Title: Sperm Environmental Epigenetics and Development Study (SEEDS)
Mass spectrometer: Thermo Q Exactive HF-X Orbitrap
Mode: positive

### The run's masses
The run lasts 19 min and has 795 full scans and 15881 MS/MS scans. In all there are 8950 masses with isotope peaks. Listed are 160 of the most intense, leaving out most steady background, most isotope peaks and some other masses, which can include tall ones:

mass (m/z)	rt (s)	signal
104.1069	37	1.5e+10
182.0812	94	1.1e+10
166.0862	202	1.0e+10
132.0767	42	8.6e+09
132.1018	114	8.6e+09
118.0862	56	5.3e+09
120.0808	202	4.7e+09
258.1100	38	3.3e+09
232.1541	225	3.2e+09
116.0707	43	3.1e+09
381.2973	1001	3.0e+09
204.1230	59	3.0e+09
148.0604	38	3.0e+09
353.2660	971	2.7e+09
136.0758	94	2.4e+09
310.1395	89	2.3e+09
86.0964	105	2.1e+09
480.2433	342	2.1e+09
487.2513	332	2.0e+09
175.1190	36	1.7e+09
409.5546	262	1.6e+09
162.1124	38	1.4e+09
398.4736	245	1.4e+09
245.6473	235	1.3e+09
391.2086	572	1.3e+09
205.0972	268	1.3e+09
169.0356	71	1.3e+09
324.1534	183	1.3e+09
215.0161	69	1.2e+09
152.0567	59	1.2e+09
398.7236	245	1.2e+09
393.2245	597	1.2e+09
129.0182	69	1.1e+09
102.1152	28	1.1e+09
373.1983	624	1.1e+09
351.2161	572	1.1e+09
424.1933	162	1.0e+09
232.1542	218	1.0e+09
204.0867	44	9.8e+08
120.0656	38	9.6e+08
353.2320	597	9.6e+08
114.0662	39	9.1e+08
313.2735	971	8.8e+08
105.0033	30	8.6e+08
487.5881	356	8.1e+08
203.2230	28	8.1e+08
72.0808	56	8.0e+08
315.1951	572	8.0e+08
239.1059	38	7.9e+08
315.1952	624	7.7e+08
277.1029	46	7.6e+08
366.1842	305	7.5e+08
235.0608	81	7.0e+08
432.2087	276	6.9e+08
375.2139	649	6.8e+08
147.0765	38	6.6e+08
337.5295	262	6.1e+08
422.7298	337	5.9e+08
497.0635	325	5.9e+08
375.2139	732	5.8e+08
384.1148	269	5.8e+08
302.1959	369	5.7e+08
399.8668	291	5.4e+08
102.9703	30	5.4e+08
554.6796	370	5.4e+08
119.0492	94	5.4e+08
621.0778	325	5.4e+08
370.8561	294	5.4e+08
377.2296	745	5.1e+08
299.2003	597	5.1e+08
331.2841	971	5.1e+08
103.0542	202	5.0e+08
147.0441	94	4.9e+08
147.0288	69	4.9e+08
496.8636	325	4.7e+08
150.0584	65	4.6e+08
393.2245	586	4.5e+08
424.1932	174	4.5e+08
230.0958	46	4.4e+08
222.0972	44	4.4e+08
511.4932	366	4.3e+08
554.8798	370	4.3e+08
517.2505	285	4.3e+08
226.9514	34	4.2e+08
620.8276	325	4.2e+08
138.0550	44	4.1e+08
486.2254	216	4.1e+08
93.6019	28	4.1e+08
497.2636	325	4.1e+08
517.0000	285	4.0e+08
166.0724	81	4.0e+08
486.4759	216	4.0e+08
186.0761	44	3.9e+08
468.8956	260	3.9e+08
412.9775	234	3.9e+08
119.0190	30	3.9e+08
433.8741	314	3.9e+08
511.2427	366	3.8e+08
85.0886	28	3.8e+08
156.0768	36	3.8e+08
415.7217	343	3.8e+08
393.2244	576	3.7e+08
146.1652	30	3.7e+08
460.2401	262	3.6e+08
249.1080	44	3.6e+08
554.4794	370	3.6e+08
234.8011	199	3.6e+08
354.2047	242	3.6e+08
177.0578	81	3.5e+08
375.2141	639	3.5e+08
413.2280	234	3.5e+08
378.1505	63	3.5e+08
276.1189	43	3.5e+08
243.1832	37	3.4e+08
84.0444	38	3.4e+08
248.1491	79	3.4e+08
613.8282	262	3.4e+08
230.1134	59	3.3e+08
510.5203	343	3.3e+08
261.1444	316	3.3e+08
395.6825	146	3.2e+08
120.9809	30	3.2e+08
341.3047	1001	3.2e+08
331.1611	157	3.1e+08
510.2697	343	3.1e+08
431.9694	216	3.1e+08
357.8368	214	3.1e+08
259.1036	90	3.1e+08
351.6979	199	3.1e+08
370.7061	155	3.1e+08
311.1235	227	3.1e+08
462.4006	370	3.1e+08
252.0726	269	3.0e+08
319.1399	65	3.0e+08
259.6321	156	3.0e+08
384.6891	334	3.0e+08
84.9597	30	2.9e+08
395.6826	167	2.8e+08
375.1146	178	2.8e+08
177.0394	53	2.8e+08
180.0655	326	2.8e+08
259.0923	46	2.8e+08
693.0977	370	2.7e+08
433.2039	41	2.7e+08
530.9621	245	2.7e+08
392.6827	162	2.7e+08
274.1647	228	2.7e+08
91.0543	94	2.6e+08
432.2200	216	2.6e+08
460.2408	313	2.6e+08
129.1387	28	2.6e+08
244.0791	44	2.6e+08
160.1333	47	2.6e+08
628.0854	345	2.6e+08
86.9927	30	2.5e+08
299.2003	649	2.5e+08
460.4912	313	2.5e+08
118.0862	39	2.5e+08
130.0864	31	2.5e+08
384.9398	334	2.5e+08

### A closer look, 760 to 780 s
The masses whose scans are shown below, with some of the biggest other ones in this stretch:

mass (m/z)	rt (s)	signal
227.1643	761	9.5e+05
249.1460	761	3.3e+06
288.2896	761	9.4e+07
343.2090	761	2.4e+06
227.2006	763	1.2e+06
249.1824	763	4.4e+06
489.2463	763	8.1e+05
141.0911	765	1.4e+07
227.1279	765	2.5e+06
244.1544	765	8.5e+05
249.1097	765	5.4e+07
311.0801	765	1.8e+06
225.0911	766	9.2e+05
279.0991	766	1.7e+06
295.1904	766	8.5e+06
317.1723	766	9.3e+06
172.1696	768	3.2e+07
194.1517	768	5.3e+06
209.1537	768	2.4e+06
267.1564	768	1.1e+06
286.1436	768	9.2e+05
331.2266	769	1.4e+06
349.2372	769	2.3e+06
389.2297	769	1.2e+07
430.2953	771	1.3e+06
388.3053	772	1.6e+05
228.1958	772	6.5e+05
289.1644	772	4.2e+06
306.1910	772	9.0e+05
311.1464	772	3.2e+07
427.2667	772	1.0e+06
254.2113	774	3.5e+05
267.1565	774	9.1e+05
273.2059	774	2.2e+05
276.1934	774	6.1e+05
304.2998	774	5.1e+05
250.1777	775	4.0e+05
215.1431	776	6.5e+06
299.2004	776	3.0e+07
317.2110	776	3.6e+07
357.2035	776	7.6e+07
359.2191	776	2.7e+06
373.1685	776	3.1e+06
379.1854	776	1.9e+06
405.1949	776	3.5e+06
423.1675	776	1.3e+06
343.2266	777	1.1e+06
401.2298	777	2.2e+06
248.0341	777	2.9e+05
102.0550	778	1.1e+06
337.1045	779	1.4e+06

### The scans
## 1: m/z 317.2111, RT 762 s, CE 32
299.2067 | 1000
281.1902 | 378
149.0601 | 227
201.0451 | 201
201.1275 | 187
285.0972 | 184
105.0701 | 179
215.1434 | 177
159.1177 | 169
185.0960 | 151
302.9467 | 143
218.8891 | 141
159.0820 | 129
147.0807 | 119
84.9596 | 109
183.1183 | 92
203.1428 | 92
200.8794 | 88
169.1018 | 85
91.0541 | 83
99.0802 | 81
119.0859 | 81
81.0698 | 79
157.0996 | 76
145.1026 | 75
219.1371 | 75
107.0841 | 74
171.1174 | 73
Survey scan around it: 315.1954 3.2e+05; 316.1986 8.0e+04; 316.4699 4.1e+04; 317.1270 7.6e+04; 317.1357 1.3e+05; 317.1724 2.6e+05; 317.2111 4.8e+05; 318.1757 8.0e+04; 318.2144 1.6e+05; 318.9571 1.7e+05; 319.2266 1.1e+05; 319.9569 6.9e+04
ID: Mass differences fit 2 H2O to 281.1902. Fragments with one fitting formula: 171.1174 C13H15+, 169.1018 C13H13+, 119.0859 C9H11+, 105.0701 C8H9+, 99.0802 C6H11O+, 91.0541 C7H7+, 81.0698 C6H9+. The spectrum may be mixed.

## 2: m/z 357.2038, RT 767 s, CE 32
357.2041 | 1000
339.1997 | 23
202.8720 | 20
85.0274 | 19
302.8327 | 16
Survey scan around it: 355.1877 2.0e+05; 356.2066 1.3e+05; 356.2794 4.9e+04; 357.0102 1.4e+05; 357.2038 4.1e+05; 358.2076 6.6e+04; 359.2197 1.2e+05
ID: Best ion formula, uncertain: C20H30NaO4+. A better scan would help confirm this.

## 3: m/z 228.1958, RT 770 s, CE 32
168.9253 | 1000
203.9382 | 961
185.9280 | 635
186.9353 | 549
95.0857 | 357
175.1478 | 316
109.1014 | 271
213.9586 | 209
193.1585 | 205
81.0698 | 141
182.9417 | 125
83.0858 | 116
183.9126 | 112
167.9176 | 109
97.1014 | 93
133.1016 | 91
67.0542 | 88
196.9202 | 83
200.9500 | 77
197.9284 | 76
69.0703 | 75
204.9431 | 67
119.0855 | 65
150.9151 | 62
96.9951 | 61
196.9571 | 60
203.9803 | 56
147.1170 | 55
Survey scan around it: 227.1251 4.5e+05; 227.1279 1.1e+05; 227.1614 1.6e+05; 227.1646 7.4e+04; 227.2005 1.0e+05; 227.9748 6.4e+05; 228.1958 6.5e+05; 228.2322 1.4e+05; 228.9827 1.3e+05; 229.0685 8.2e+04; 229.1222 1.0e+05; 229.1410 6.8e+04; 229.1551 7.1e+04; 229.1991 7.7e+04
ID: Best ion formula, uncertain: C13H26NO2+. The call may need more than this one scan. Some main peaks are unassigned, so the spectrum may be mixed. The spectrum may be mixed.

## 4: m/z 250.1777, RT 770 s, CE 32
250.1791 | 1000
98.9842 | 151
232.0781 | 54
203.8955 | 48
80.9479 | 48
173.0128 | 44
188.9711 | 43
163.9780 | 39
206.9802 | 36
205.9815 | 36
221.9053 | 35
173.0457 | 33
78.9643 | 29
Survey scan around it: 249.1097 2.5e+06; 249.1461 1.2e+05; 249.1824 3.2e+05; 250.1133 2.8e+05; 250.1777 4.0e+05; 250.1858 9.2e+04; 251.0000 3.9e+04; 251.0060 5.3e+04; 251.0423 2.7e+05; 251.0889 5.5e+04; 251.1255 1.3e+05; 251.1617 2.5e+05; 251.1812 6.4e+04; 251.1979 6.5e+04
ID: Composition C13H25NNaO2+; not identified further. This ion alone may not settle the call.

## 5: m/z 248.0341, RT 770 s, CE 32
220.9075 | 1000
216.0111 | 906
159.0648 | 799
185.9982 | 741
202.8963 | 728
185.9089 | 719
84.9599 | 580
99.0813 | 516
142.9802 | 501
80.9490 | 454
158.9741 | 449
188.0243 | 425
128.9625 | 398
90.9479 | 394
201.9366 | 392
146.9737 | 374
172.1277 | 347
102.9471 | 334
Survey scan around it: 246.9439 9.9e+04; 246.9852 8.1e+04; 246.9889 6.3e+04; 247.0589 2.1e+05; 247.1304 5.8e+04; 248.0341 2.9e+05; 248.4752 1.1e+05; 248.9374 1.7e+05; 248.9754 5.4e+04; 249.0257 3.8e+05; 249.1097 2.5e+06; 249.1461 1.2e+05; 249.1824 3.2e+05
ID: Likely inorganic or metal-containing ion.

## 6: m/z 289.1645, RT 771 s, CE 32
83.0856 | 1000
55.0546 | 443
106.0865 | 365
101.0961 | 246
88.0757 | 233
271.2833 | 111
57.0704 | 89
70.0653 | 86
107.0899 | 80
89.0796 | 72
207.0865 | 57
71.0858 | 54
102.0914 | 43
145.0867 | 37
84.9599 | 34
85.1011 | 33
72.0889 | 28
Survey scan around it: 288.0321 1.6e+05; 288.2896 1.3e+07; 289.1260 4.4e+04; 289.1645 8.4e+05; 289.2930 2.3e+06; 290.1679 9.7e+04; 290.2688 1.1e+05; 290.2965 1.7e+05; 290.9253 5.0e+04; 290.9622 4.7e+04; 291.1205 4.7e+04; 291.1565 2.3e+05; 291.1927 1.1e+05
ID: Best ion formula, uncertain: C14H25O6+. The spectrum may be mixed.
Possible structures (probability): 0.33 1,3,10,12-tetraoxacyclooctadecane-2,11-dione, O=C1OCCCCCCOC(=O)OCCCCCCO1 as [M+H]+; 0.04 4-methyl-4-propan-2-yl-1,3-dioxolan-2-one, CC(C)C1(C)COC(=O)O1 as [2M+H]+; 0.63 none of these
Annotated peaks: 55.0546 C4H7+; 57.0704 C4H9+; 71.0858 C5H11+; 83.0856 C6H11+; 101.0961 C6H13O+; 207.0865 C8H15O6+ (loss of C6H10)

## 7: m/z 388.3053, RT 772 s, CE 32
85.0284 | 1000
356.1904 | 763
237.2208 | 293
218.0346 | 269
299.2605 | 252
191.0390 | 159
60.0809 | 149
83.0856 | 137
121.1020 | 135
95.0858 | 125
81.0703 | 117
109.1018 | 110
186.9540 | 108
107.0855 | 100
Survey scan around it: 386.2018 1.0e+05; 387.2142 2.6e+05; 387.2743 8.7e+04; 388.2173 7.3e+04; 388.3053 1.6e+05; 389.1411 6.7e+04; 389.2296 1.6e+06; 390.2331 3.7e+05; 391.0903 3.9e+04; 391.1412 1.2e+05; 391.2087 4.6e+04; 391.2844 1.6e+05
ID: Fragments are those of a acylcarnitine. Mass fits CAR 14:0;O, C21H41NO5, as [M+H]+.
Annotated peaks: 60.0809 C3H10N+; 81.0703 C6H9+; 83.0856 C6H11+; 85.0284 C4H5O2+; 95.0858 C7H11+; 107.0855 C8H11+; 109.1018 C8H13+; 121.1020 C9H13+; 237.2208 C16H29O+; 299.2605 C21H33N+•

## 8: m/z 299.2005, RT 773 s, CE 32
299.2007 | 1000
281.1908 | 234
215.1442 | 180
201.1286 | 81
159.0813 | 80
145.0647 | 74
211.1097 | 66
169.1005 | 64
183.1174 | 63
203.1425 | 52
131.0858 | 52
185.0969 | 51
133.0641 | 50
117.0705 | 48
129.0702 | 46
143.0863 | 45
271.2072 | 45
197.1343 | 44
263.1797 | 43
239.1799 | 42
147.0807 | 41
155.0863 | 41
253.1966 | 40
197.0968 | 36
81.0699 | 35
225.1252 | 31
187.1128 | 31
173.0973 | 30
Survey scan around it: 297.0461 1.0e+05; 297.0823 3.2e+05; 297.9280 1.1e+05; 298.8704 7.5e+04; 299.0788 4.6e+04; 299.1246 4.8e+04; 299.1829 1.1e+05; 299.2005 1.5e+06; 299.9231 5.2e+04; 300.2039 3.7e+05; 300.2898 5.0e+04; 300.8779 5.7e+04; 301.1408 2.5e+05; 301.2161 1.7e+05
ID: [M+H-H2O]+ of C20H28O3; a weak lead is 15-deoxy-PGJ2, CCCCCC=CC=C1C(=O)C=CC1CC=CCCCC(=O)O or something close to it.
Possible structures for C20H28O3 [M+H-H2O]+ (probability): 0.48 15-deoxy-PGJ2, CCCCCC=CC=C1C(=O)C=CC1CC=CCCCC(=O)O; 0.16 15-deoxy-Delta(12,14)-prostaglandin A2, CCCCCC=CC=C1C=CC(=O)C1CC=CCCCC(=O)O; 0.36 none of these
Annotated peaks: 81.0699 C6H9+; 117.0705 C9H9+; 129.0702 C10H9+; 131.0858 C10H11+; 133.0641 C9H9O+; 143.0863 C11H11+; 145.0647 C10H9O+; 147.0807 C10H11O+; 155.0863 C12H11+; 159.0813 C11H11O+; 169.1005 C13H13+; 183.1174 C14H15+; 185.0969 C13H13O+; 187.1128 C13H15O+; 197.0968 C14H13O+; 203.1425 C14H19O+ (loss of C6H8O); 239.1799 C18H23+ (loss of C2H4O2); 263.1797 C20H23+ (loss of 2 H2O); 281.1908 C20H25O+ (loss of H2O); 299.2007 C20H27O2+ precursor

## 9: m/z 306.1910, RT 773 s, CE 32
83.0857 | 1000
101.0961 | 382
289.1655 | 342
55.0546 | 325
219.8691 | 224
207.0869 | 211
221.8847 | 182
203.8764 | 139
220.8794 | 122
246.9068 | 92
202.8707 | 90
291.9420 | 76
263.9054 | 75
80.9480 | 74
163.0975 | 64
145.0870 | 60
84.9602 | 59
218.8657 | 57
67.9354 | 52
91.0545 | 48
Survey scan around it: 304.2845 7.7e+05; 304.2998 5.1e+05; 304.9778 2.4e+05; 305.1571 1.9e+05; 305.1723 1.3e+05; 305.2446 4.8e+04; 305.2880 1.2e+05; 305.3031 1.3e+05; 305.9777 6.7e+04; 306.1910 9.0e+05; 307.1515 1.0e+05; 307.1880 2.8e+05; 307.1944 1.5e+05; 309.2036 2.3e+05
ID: Comes out with scan 6, and together they fit one molecule, C14H24O6, as [M+H]+ there and [M+NH4]+ here. That would make the ion C14H28NO6+.
Possible structures for C14H24O6 [M+NH4]+ (probability): 0.49 1,3,10,12-tetraoxacyclooctadecane-2,11-dione, O=C1OCCCCCCOC(=O)OCCCCCCO1; 0.07 6,14-dimethyl-1,3,9,11-tetraoxacyclohexadecane-2,10-dione, CC1CCOC(=O)OCCC(C)CCOC(=O)OCC1; 0.44 none of these
Annotated peaks: 55.0546 C4H7+; 83.0857 C6H11+; 91.0545 C7H7+; 101.0961 C6H13O+; 163.0975 C7H15O4+; 207.0869 C8H15O6+ (loss of C6H13N); 289.1655 C14H25O6+ (loss of NH3)

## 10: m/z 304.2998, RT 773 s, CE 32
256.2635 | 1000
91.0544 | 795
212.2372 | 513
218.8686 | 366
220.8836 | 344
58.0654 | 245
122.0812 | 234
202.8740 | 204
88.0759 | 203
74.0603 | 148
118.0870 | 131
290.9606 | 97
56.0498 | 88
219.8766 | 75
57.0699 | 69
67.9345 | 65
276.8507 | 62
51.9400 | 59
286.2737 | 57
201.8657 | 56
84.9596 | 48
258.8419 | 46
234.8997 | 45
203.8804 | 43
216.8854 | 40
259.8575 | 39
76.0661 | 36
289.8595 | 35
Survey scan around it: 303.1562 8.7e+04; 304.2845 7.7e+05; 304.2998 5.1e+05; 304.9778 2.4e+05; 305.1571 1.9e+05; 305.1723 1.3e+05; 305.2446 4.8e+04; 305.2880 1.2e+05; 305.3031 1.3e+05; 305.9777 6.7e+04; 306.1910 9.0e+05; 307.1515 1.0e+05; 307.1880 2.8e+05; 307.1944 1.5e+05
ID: Best ion formula, uncertain: C21H38N+. The spectrum may be mixed.

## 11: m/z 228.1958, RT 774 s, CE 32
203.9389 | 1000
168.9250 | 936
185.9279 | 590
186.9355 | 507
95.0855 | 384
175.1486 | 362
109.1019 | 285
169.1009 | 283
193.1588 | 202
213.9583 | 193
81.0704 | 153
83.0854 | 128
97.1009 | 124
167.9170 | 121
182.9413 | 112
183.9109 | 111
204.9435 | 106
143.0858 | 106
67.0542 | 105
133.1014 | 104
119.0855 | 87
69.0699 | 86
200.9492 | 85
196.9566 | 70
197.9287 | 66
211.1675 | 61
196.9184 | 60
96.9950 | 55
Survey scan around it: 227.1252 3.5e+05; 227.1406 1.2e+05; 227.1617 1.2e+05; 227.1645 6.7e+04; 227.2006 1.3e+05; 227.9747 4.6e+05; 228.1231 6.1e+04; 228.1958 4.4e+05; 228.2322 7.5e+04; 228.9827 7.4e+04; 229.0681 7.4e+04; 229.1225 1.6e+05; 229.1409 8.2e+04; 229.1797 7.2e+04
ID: Best ion formula, uncertain: C13H26NO2+. The call may need more than this one scan. Some main peaks are unassigned, so the spectrum may be mixed. The spectrum may be mixed.

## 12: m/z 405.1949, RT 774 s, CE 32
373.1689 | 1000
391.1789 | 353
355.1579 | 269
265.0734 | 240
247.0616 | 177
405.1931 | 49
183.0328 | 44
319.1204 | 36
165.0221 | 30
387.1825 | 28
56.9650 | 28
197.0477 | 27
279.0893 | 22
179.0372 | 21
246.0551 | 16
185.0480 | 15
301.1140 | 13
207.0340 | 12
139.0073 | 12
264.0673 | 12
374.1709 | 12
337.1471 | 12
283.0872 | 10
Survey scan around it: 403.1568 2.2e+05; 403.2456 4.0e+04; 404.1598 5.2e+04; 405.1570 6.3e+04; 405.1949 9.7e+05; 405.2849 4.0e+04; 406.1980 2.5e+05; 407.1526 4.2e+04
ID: Mass differences fit CH4O to 373.1689. Formula candidates: C19H33O7S+ 0.35.

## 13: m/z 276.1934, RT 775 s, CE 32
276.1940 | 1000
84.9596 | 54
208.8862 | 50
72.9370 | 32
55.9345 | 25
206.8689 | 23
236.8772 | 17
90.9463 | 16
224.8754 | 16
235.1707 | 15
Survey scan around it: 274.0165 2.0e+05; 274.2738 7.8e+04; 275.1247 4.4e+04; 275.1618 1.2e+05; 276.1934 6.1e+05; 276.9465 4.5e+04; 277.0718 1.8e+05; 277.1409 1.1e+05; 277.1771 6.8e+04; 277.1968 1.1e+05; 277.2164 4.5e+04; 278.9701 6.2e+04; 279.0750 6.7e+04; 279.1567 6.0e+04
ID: Likely inorganic or metal-containing ion.

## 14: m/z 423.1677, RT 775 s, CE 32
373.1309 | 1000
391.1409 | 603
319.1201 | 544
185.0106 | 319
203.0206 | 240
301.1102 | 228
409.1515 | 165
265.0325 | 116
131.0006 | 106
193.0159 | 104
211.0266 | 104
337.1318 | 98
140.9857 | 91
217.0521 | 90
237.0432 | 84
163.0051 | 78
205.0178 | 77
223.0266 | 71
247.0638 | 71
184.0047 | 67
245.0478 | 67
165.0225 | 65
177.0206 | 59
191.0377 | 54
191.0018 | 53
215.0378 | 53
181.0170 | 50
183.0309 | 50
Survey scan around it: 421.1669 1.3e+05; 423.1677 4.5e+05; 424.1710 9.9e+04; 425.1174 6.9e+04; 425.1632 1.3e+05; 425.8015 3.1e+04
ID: Likely metal adduct ion.

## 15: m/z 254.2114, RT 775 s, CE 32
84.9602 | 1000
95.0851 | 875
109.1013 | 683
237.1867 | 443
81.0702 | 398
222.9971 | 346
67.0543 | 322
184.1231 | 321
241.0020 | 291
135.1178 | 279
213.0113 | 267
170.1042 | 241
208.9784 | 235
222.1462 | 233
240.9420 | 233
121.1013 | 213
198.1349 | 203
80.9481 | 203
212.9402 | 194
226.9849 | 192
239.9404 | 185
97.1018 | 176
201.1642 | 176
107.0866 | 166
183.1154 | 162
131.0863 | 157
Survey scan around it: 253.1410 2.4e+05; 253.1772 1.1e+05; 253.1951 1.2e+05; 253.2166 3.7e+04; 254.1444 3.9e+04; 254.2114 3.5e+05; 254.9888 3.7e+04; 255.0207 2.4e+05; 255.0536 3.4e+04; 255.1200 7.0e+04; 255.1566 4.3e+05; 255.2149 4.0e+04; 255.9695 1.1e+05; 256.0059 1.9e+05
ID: Fragments with one fitting formula: 121.1013 C9H13+, 109.1013 C8H13+, 97.1018 C7H13+, 95.0851 C7H11+, 81.0702 C6H9+, 67.0543 C5H7+.

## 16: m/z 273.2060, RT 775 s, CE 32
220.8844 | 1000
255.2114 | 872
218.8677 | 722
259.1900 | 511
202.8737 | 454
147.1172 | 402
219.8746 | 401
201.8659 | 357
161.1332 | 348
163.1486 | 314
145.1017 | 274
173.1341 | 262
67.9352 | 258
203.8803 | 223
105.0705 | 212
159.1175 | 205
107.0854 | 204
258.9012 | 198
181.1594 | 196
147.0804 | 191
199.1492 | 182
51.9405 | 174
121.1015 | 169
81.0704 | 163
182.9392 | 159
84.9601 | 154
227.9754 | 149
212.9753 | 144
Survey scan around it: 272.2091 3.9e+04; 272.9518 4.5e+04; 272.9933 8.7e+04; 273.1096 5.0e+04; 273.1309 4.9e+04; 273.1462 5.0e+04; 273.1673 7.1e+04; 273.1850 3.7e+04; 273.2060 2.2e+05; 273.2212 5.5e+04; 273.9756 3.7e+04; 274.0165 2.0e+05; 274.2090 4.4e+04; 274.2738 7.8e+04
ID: Likely formula C15H28O4 ([M+H]+, ion C15H29O4+). The spectrum may be mixed.

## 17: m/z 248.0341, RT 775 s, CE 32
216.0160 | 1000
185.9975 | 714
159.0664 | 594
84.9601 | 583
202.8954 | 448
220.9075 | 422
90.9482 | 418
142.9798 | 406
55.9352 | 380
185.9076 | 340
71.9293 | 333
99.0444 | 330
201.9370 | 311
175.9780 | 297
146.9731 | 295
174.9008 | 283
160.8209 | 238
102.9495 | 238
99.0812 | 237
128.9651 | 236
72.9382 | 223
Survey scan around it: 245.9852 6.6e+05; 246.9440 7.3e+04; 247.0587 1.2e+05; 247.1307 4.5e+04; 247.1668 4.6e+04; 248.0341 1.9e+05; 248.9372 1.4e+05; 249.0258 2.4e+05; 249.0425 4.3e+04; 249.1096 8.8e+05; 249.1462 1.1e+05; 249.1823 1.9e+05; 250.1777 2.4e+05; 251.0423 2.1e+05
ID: Likely inorganic or metal-containing ion.

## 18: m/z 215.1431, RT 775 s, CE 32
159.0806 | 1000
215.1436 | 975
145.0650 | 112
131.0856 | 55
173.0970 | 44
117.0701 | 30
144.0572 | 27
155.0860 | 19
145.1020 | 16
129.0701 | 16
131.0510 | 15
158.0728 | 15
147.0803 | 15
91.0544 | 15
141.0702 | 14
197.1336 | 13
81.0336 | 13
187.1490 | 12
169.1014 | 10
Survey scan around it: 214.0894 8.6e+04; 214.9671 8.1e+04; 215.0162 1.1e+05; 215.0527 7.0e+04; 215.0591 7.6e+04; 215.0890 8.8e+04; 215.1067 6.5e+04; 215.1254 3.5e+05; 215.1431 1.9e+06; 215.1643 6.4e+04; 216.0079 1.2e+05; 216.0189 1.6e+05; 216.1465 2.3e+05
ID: Composition C15H19O+; not identified further. May be an in-source fragment.
Annotated peaks: 131.0856 C10H11+ (loss of C5H8O); 145.0650 C10H9O+ (loss of C5H10); 159.0806 C11H11O+ (loss of C4H8); 173.0970 C12H13O+ (loss of C3H6); 215.1436 C15H19O+ precursor

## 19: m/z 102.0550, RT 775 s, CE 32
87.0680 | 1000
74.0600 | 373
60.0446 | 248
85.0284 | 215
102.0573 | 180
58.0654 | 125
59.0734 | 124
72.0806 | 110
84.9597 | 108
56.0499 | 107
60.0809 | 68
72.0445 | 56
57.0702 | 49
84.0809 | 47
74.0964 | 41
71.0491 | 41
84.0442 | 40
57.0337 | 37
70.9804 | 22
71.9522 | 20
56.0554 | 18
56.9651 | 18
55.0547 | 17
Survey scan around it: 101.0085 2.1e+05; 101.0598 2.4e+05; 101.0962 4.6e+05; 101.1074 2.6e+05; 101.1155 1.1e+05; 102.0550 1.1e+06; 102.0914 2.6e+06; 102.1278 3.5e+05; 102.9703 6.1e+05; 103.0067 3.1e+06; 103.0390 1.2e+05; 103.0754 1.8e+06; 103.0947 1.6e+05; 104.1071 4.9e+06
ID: Likely formula C4H7NO2 ([M+H]+, ion C4H8NO2+). The spectrum may be mixed.

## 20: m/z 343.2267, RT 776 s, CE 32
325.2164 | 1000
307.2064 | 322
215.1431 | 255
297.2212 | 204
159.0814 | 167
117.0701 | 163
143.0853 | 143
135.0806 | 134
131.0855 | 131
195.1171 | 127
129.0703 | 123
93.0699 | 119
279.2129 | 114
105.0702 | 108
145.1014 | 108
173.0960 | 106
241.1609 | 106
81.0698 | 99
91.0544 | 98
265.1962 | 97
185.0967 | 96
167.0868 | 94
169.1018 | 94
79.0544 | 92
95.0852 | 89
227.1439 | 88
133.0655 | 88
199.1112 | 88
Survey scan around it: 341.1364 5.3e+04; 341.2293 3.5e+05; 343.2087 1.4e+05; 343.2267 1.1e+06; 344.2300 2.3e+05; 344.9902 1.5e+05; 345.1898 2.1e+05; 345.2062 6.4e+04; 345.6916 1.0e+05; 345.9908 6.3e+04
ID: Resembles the [M+H]+ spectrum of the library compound (CCCCC=CC=CC1=C(C=CCCCCC(=O)O)CCC1=O, m/z 317.2111); the precursor differs by +C2H2. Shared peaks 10, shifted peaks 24. That gives C22H30O3 ([M+H]+). Likely change: C2H2 more (two carbons and a double bond). The formula is firmer than the structure.
Annotated peaks: 79.0544 C6H7+; 81.0698 C6H9+; 91.0544 C7H7+; 93.0699 C7H9+; 95.0852 C7H11+; 105.0702 C8H9+; 117.0701 C9H9+; 129.0703 C10H9+; 131.0855 C10H11+; 133.0655 C9H9O+; 135.0806 C9H11O+; 143.0853 C11H11+; 145.1014 C11H13+; 159.0814 C11H11O+; 169.1018 C13H13+; 173.0960 C12H13O+; 185.0967 C13H13O+; 195.1171 C15H15+; 199.1112 C14H15O+; 215.1431 C15H19O+; 227.1439 C16H19O+; 297.2212 C21H29O+ (loss of CH2O2); 307.2064 C22H27O+ (loss of 2 H2O); 325.2164 C22H29O2+ (loss of H2O)

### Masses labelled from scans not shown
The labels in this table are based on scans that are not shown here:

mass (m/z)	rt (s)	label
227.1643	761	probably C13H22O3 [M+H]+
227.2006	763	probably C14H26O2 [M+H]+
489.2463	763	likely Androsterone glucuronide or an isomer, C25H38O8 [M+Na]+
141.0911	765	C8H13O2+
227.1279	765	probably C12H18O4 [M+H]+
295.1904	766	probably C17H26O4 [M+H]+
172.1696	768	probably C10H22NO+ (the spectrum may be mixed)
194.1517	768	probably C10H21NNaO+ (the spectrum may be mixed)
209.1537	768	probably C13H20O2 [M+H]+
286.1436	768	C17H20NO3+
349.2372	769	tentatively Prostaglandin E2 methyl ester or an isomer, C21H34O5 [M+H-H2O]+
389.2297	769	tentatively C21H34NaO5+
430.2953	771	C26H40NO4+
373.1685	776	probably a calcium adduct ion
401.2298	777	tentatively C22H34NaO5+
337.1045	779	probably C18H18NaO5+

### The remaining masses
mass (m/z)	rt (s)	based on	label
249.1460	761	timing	probably [M+Na]+ of the molecule that gives 227.1643 (C13H22O3)
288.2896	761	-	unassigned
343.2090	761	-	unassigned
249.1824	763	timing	probably [M+Na]+ of the molecule that gives 227.2006 (C14H26O2)
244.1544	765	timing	probably [M+NH4]+ of the molecule that gives 227.1279 (C12H18O4)
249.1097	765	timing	probably [M+Na]+ of the molecule that gives 227.1279 (C12H18O4)
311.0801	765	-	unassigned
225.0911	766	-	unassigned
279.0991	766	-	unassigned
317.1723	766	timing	probably [M+Na]+ of the molecule that gives 295.1904 (C17H26O4)
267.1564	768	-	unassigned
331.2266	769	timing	probably [M+H-2H2O]+ of the molecule that gives 349.2372 (tentatively Prostaglandin E2 methyl ester or an isomer)
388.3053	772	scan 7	CAR 14:0;O, C21H41NO5 [M+H]+
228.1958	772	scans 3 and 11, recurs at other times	tentatively C13H26NO2+ (the spectrum may be mixed) (perhaps background, or a peak's tail)
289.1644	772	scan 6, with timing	probably [M+H]+ of the molecule that gives 306.1910 (C14H24O6)
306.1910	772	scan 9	probably C14H24O6 [M+NH4]+
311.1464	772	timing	probably [M+Na]+ of the molecule that gives 306.1910 (C14H24O6)
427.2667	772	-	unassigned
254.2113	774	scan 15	unassigned
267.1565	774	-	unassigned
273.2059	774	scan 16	probably C15H28O4 [M+H]+ (the spectrum may be mixed)
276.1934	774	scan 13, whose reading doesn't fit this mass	unassigned
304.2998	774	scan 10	tentatively C21H38N+ (the spectrum may be mixed)
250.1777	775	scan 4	probably C13H25NNaO2+
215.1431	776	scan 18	C15H19O+
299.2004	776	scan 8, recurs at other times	tentatively 15-deoxy-PGJ2 or an isomer, C20H28O3 [M+H-H2O]+ (perhaps background, or a peak's tail)
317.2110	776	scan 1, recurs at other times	unassigned (perhaps background, or a peak's tail)
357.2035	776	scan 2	tentatively C20H30NaO4+
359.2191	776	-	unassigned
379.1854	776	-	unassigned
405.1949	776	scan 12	unassigned
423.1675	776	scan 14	probably a metal adduct ion
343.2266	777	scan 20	probably C22H30O3 [M+H]+
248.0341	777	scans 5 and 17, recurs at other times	probably an inorganic or metal-containing ion (perhaps background, or a peak's tail)
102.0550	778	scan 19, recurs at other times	probably C4H7NO2 [M+H]+ (the spectrum may be mixed) (perhaps background, or a peak's tail)

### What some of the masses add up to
- At 761 s, 2 masses probably come from one molecule, C13H22O3: 227.1643 [M+H]+ and 249.1460 [M+Na]+.
- At 763 s, 2 masses probably come from one molecule, C14H26O2: 227.2006 [M+H]+ and 249.1824 [M+Na]+.
- At 765 s, 3 masses probably come from one molecule, C12H18O4: 227.1279 [M+H]+, 249.1097 [M+Na]+ and 244.1544 [M+NH4]+.
- At 766 s, 2 masses probably come from one molecule, C17H26O4: 295.1904 [M+H]+ and 317.1723 [M+Na]+.
- At 769 s, 2 masses probably come from one molecule, tentatively Prostaglandin E2 methyl ester or an isomer (C21H34O5): 349.2372 [M+H-H2O]+ and 331.2266 [M+H-2H2O]+.
- At 772 s, 3 masses probably come from one molecule, C14H24O6: 306.1910 [M+NH4]+, 289.1644 [M+H]+ and 311.1464 [M+Na]+.